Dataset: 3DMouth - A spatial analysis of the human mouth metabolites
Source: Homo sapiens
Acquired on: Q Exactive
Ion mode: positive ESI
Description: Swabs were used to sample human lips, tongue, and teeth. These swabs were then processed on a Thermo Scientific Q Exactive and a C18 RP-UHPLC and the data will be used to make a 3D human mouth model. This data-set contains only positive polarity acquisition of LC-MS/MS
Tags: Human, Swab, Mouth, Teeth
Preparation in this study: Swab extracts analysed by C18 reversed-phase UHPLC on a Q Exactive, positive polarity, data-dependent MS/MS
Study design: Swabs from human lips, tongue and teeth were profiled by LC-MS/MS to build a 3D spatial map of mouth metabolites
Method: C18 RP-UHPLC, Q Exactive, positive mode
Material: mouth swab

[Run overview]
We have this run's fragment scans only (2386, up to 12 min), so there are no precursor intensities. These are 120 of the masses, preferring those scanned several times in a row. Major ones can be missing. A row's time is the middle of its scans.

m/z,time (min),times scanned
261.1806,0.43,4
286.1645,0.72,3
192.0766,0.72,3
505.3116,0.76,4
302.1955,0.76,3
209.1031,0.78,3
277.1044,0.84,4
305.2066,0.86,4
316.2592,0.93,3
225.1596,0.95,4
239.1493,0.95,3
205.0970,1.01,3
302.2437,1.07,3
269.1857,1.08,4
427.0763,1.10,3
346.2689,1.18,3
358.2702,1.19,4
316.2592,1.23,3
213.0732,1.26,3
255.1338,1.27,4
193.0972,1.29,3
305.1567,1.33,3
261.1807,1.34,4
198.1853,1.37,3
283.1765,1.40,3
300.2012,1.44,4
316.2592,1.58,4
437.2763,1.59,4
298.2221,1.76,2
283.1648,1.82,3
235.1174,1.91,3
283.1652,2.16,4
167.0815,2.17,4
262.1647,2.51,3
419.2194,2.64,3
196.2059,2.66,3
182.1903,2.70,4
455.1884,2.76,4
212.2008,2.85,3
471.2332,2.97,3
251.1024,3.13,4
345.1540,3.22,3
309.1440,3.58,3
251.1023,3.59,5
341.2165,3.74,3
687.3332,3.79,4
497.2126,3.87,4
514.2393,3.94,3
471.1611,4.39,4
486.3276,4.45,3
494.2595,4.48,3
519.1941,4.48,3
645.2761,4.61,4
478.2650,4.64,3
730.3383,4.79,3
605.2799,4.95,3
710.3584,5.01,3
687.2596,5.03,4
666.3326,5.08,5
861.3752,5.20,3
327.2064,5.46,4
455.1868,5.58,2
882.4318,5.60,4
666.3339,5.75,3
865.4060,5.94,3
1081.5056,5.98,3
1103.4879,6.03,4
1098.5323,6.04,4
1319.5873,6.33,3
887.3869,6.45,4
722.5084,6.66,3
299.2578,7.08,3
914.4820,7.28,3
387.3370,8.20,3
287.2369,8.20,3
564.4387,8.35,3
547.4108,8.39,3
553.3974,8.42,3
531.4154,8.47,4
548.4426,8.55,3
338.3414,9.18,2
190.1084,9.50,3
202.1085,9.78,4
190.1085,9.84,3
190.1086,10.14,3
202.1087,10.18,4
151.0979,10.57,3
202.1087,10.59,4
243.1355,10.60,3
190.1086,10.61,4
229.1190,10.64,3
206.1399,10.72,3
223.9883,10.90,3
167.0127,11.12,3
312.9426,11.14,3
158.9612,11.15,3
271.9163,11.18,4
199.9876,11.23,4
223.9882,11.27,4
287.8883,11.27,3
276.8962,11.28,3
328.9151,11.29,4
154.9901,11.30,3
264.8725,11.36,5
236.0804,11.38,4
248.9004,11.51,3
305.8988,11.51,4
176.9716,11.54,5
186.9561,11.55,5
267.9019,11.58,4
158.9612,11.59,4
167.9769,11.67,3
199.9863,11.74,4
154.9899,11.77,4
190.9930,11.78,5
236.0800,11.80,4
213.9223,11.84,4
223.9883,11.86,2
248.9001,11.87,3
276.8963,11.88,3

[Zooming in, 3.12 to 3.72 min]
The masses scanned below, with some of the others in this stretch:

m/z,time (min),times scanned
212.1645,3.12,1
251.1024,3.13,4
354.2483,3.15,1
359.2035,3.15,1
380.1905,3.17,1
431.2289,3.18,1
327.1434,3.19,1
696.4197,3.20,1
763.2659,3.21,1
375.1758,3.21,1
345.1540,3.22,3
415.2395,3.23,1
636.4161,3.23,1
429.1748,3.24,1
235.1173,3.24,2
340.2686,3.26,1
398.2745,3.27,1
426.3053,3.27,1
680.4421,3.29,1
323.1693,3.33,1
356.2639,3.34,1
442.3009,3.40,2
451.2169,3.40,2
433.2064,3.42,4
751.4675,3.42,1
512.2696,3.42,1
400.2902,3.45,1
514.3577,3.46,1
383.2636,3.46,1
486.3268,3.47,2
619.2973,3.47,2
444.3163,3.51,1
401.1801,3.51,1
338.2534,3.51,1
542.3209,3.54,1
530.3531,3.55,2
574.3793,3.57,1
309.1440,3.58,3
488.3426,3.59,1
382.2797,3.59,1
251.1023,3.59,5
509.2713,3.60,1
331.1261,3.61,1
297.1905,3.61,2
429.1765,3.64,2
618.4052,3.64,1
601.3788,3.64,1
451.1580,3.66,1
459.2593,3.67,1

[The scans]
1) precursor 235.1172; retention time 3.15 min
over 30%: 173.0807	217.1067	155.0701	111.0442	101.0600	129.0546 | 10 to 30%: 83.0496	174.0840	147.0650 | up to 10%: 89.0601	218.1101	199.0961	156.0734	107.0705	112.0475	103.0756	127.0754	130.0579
Mass differences fit H2O to 217.1067. Assigned ions: 217.1067 C10H17O5+, 173.0807 C8H13O4+, 129.0546 C6H9O3+, 111.0442 C6H7O2+, 101.0600 C5H9O2+, 83.0496 C5H7O+. [M+H]+ of C10H18O6; a weak lead is 6-[2-(2-hydroxyethoxy)ethoxy]-6-oxohexanoic acid, O=C(O)CCCCC(=O)OCCOCCO or something close to it.
Candidates for C10H18O6 [M+H]+, with the chance of each:
- 6-[2-(2-hydroxyethoxy)ethoxy]-6-oxohexanoic acid, O=C(O)CCCCC(=O)OCCOCCO, p=33%
- bis(2-hydroxyethyl) hexanedioate, O=C(CCCCC(=O)OCCO)OCCO, p=18%
- none of these, p=49%

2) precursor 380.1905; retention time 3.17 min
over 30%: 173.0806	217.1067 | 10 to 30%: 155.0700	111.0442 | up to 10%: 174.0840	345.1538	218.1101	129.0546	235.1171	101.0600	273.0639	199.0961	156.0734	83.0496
Likely O=C(O)CCCCC(=O)OCCOCCOC(=O)CCCCC(=O)O (C16H26O9, [M+NH4]+).
Candidates for C16H26O9 [M+NH4]+, with the chance of each:
- O=C(O)CCCCC(=O)OCCOCCOC(=O)CCCCC(=O)O, p=78%
- none of these, p=22%

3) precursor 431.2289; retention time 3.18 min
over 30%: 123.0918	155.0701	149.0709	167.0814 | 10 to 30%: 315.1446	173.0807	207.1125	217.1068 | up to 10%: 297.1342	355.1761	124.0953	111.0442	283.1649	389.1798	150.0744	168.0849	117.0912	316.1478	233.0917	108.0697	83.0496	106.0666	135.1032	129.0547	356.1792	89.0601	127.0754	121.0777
Fragments with one fitting formula: 123.0918 C7H11N2+. Ranked ion formulas (unconfirmed): C22H31N4O5+ 0.20.

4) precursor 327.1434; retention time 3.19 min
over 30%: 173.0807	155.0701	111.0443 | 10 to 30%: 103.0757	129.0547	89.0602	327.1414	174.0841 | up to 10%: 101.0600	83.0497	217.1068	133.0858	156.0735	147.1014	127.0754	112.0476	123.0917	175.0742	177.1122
Best ion formula, uncertain: C14H24NaO7+. Another ion of the same compound would help confirm this.

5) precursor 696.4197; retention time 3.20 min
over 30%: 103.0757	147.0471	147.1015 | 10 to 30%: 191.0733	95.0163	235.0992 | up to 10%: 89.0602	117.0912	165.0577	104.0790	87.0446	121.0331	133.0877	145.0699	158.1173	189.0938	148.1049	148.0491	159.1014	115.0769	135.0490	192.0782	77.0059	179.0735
Fragments with one fitting formula: 89.0602 C4H9O2+, 87.0446 C4H7O2+.

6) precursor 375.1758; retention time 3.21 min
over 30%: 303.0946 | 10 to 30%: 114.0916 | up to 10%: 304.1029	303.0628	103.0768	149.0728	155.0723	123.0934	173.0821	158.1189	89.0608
Best ion formula, uncertain: C20H24N4NaO2+. Another ion of the same compound would help confirm this. Some main peaks are unassigned, so the spectrum may be mixed.

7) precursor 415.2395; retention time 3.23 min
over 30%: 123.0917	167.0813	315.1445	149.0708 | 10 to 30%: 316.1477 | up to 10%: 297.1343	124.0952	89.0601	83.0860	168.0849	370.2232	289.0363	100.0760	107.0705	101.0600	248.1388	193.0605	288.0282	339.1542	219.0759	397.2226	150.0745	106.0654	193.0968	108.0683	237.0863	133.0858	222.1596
Fragments with one fitting formula: 123.0917 C7H11N2+, 107.0705 C4H11O3+, 89.0601 C4H9O2+, 83.0860 C6H11+. Ranked ion formulas (unconfirmed): C19H32N6NaO3+ 0.23.

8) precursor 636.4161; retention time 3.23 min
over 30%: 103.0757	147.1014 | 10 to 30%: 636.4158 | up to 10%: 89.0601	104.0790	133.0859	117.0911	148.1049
Likely formula C28H58O14 ([M+NH4]+, ion C28H62NO14+).
Candidates for C28H58O14 [M+NH4]+, with the chance of each:
- COCCOCCOCCOCCOCCOCCOCCOCCOCCOCCOCCOCCOCCOC, p=49%
- none of these, p=51%

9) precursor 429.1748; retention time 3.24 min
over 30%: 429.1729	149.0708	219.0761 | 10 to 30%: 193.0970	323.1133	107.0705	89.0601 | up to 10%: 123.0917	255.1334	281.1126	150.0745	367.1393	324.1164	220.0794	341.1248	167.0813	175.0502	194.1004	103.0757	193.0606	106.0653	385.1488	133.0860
Composition C18H30NaO10+; not identified further. Another ion of the same compound would help confirm this.

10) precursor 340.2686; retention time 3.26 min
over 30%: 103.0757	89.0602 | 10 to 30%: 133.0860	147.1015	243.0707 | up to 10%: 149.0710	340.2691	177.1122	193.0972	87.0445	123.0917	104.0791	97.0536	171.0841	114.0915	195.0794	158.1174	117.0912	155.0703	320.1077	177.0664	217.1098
Likely formula C16H34O6 ([M+NH4]+, ion C16H38NO6+).
Candidates for C16H34O6 [M+NH4]+, with the chance of each:
- CCCCCOCCOCCOCCOCCOCCOC, p=14%
- CC(C)OCCOCCOCCOCCOCCOC(C)C, p=5%
- CCC(C)COCCOCCOCCOCCOCCOC, p=4%
- none of these, p=77%

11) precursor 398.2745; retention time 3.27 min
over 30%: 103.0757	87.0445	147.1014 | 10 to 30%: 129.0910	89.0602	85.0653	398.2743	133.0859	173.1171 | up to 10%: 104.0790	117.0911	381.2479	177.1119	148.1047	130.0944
Tentatively C=CCOCCOCCOCCOCCOCCOCCOCCOC (C18H36O8, [M+NH4]+).
Candidates for C18H36O8 [M+NH4]+, with the chance of each:
- C=CCOCCOCCOCCOCCOCCOCCOCCOC, p=69%
- none of these, p=31%

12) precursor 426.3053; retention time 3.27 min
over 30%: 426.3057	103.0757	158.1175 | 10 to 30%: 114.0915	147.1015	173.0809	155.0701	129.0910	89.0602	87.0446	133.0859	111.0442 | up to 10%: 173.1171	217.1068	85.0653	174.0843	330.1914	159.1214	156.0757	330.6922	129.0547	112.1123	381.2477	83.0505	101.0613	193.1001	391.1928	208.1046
Best ion formula, uncertain: C20H44NO8+. Another ion of the same compound would help confirm this.

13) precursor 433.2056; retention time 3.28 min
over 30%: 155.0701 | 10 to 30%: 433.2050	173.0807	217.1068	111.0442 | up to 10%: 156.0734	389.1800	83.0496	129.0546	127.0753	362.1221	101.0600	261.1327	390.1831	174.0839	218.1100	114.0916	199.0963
Tentatively 1,4,7,14,17,20-hexaoxacyclohexacosane-8,13,21,26-tetrone, O=C1CCCCC(=O)OCCOCCOC(=O)CCCCC(=O)OCCOCCO1 (C20H32O10, [M+H]+).
Candidates for C20H32O10 [M+H]+, with the chance of each:
- 1,4,7,14,17,20-hexaoxacyclohexacosane-8,13,21,26-tetrone, O=C1CCCCC(=O)OCCOCCOC(=O)CCCCC(=O)OCCOCCO1, p=67%
- none of these, p=33%

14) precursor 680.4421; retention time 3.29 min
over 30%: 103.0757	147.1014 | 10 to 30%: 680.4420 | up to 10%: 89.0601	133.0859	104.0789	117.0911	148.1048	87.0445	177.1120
Assigned product ions: 147.1014 C7H15O3+, 103.0757 C5H11O2+. Tentatively COCCOCCOCCOCCOCCOCCOCCOCCOCCOCCOCCOCCOCCOCCOC (C30H62O15, [M+NH4]+).
Candidates for C30H62O15 [M+NH4]+, with the chance of each:
- COCCOCCOCCOCCOCCOCCOCCOCCOCCOCCOCCOCCOCCOCCOC, p=60%
- none of these, p=40%

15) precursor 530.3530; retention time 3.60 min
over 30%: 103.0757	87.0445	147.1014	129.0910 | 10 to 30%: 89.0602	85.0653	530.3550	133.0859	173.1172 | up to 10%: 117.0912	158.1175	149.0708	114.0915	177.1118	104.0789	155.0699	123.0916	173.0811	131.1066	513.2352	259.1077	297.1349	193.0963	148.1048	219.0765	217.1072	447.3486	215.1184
Tentatively C=CCOCCOCCOCCOCCOCCOCCOCCOCCOCCOCCOC (C24H48O11, [M+NH4]+).
Candidates for C24H48O11 [M+NH4]+, with the chance of each:
- C=CCOCCOCCOCCOCCOCCOCCOCCOCCOCCOCCOC, p=51%
- C=COCCCOCCOCCOCCOCCOCCOCCOCCOCCOCCOC, p=3%
- none of these, p=46%

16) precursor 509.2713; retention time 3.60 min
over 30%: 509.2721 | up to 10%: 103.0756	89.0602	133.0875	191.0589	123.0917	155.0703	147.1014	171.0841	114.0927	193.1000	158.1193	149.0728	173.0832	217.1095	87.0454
Fragments with one fitting formula: 123.0917 C7H11N2+, 114.0927 C6H12NO+, 89.0602 C4H9O2+. Possible markers: 89.0602 (polyethylene glycol unit).

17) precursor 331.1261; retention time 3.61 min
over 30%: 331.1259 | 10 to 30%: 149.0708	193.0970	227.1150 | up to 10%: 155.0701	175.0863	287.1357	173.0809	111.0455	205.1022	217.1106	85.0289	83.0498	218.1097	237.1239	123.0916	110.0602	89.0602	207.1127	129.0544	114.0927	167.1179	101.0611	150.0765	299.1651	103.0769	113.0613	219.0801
Likely formula C15H20N2O5 ([M+Na]+, ion C15H20N2NaO5+). Another ion of the same compound would help confirm this.

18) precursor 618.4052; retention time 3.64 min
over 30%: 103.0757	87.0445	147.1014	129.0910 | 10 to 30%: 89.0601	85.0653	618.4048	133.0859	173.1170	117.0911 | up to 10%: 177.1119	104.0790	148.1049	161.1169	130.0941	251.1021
Peaks explained: 147.1014 C7H15O3+, 129.0910 C7H13O2+, 103.0757 C5H11O2+, 87.0445 C4H7O2+. Tentatively C=CCOCCOCCOCCOCCOCCOCCOCCOCCOCCOCCOCCOCCOC (C28H56O13, [M+NH4]+).
Candidates for C28H56O13 [M+NH4]+, with the chance of each:
- C=CCOCCOCCOCCOCCOCCOCCOCCOCCOCCOCCOCCOCCOC, p=58%
- COCCOCCOCCOCCOCCOCCOCCOCCOCCOCCOCCOC1CCCCO1, p=5%
- C=COCCCOCCOCCOCCOCCOCCOCCOCCOCCOCCOCCOCCOC, p=3%
- none of these, p=34%

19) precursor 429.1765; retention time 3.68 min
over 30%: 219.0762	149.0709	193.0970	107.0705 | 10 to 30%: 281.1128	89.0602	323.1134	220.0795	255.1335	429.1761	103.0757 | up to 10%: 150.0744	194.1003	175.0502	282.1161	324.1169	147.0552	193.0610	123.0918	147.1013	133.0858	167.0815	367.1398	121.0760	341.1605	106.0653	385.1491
Best ion formula, uncertain: C21H25N4O6+.
Candidates for C21H24N4O6 [M+H]+, with the chance of each:
- Cc1ccc(NC(=O)Nc2ccc(C)c(NC(=O)OCCOCCO)c2)cc1N=C=O (in silico), p=14%
- none of these, p=86%

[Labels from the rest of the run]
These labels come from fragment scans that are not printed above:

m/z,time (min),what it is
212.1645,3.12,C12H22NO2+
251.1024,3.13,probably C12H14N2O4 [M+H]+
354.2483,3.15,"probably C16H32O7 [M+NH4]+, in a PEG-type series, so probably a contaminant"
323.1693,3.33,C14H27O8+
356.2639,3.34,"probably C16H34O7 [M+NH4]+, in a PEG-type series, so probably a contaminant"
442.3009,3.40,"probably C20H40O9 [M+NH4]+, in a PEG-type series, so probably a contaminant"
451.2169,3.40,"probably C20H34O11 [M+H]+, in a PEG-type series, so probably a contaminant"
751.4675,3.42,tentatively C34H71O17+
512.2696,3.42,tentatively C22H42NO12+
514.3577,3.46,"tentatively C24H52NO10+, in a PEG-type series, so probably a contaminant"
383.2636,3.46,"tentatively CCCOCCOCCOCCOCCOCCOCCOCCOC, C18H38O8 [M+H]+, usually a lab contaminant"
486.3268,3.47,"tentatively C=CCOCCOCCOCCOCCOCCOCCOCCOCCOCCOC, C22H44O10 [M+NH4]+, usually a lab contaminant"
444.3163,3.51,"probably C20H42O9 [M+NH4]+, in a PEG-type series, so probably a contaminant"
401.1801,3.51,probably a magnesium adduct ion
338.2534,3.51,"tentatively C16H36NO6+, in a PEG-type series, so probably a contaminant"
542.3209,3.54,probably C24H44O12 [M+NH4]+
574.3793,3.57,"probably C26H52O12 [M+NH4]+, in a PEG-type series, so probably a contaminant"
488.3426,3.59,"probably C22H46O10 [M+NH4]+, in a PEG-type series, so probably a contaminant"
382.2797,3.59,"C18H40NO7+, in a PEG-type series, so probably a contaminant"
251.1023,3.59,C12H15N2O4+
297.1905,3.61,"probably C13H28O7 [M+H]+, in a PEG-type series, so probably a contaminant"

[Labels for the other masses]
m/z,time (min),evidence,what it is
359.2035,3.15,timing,"probably [M+Na]+ of the molecule that gives 354.2483 (C16H32O7), in a PEG-type series, so probably a contaminant"
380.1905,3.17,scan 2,"likely O=C(O)CCCCC(=O)OCCOCCOC(=O)CCCCC(=O)O, C16H26O9 [M+NH4]+, usually a lab contaminant"
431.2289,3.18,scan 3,unknown
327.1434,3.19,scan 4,tentatively C14H24NaO7+
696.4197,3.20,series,"likely a PEG-type polymer or detergent, one of a series 44.026 Da apart in neutral mass"
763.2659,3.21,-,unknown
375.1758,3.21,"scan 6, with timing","tentatively C20H24N4NaO2+ (the spectrum may be mixed), though it may just be [M+K]+ of the molecule that gives 354.2483 (C16H32O7)"
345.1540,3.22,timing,"probably [M+H-H2O]+ of the molecule that gives 380.1905 (likely O=C(O)CCCCC(=O)OCCOCCOC(=O)CCCCC(=O)O), usually a lab contaminant"
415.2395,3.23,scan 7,unknown
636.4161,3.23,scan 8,probably C28H58O14 [M+NH4]+
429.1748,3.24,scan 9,probably C18H30NaO10+
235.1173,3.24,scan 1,"tentatively 6-[2-(2-hydroxyethoxy)ethoxy]-6-oxohexanoic acid or an isomer, C10H18O6 [M+H]+, usually a lab contaminant"
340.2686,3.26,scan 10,probably C16H34O6 [M+NH4]+
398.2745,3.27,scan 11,"tentatively C=CCOCCOCCOCCOCCOCCOCCOCCOC, C18H36O8 [M+NH4]+, usually a lab contaminant"
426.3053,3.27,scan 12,"tentatively C20H44NO8+, in a PEG-type series, so probably a contaminant"
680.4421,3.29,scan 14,"tentatively COCCOCCOCCOCCOCCOCCOCCOCCOCCOCCOCCOCCOCCOCCOC, C30H62O15 [M+NH4]+, usually a lab contaminant"
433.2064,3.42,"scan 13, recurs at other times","tentatively 1,4,7,14,17,20-hexaoxacyclohexacosane-8,13,21,26-tetrone, C20H32O10 [M+H]+, usually a lab contaminant (perhaps background, or a peak's tail)"
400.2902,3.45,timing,"probably [M+NH4]+ of the molecule that gives 383.2636 (tentatively CCCOCCOCCOCCOCCOCCOCCOCCOC), usually a lab contaminant"
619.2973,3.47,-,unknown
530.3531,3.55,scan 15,"tentatively C=CCOCCOCCOCCOCCOCCOCCOCCOCCOCCOCCOC, C24H48O11 [M+NH4]+, usually a lab contaminant"
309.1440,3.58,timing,probably [M+H]+ of the molecule that gives 331.1261 (C15H20N2O5)
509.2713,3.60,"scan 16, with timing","probably [M+K]+ of the molecule that gives 488.3426 (C22H46O10), in a PEG-type series, so probably a contaminant"
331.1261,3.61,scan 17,probably C15H20N2O5 [M+Na]+
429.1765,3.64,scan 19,tentatively C21H25N4O6+
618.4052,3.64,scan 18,"tentatively C=CCOCCOCCOCCOCCOCCOCCOCCOCCOCCOCCOCCOCCOC, C28H56O13 [M+NH4]+, usually a lab contaminant"
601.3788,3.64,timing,"probably [M+H]+ of the molecule that gives 618.4052 (tentatively C=CCOCCOCCOCCOCCOCCOCCOCCOCCOCCOCCOCCOCCOC), usually a lab contaminant"
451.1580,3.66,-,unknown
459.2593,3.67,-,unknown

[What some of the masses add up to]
- At 3.15 min, 2 masses probably come from one molecule, C16H32O7, in a PEG-type series, so probably a contaminant: 354.2483 [M+NH4]+ and 359.2035 [M+Na]+.
- At 3.17 min, 2 masses probably come from one molecule, likely O=C(O)CCCCC(=O)OCCOCCOC(=O)CCCCC(=O)O (C16H26O9), usually a lab contaminant: 380.1905 [M+NH4]+ and 345.1540 [M+H-H2O]+.
- At 3.46 min, 2 masses probably come from one molecule, tentatively CCCOCCOCCOCCOCCOCCOCCOCCOC (C18H38O8), usually a lab contaminant: 383.2636 [M+H]+ and 400.2902 [M+NH4]+.
- At 3.59 min, 2 masses probably come from one molecule, C22H46O10, in a PEG-type series, so probably a contaminant: 488.3426 [M+NH4]+ and 509.2713 [M+K]+.
- At 3.61 min, 2 masses probably come from one molecule, C15H20N2O5: 331.1261 [M+Na]+ and 309.1440 [M+H]+.
- At 3.64 min, 2 masses probably come from one molecule, tentatively C=CCOCCOCCOCCOCCOCCOCCOCCOCCOCCOCCOCCOCCOC (C28H56O13), usually a lab contaminant: 618.4052 [M+NH4]+ and 601.3788 [M+H]+.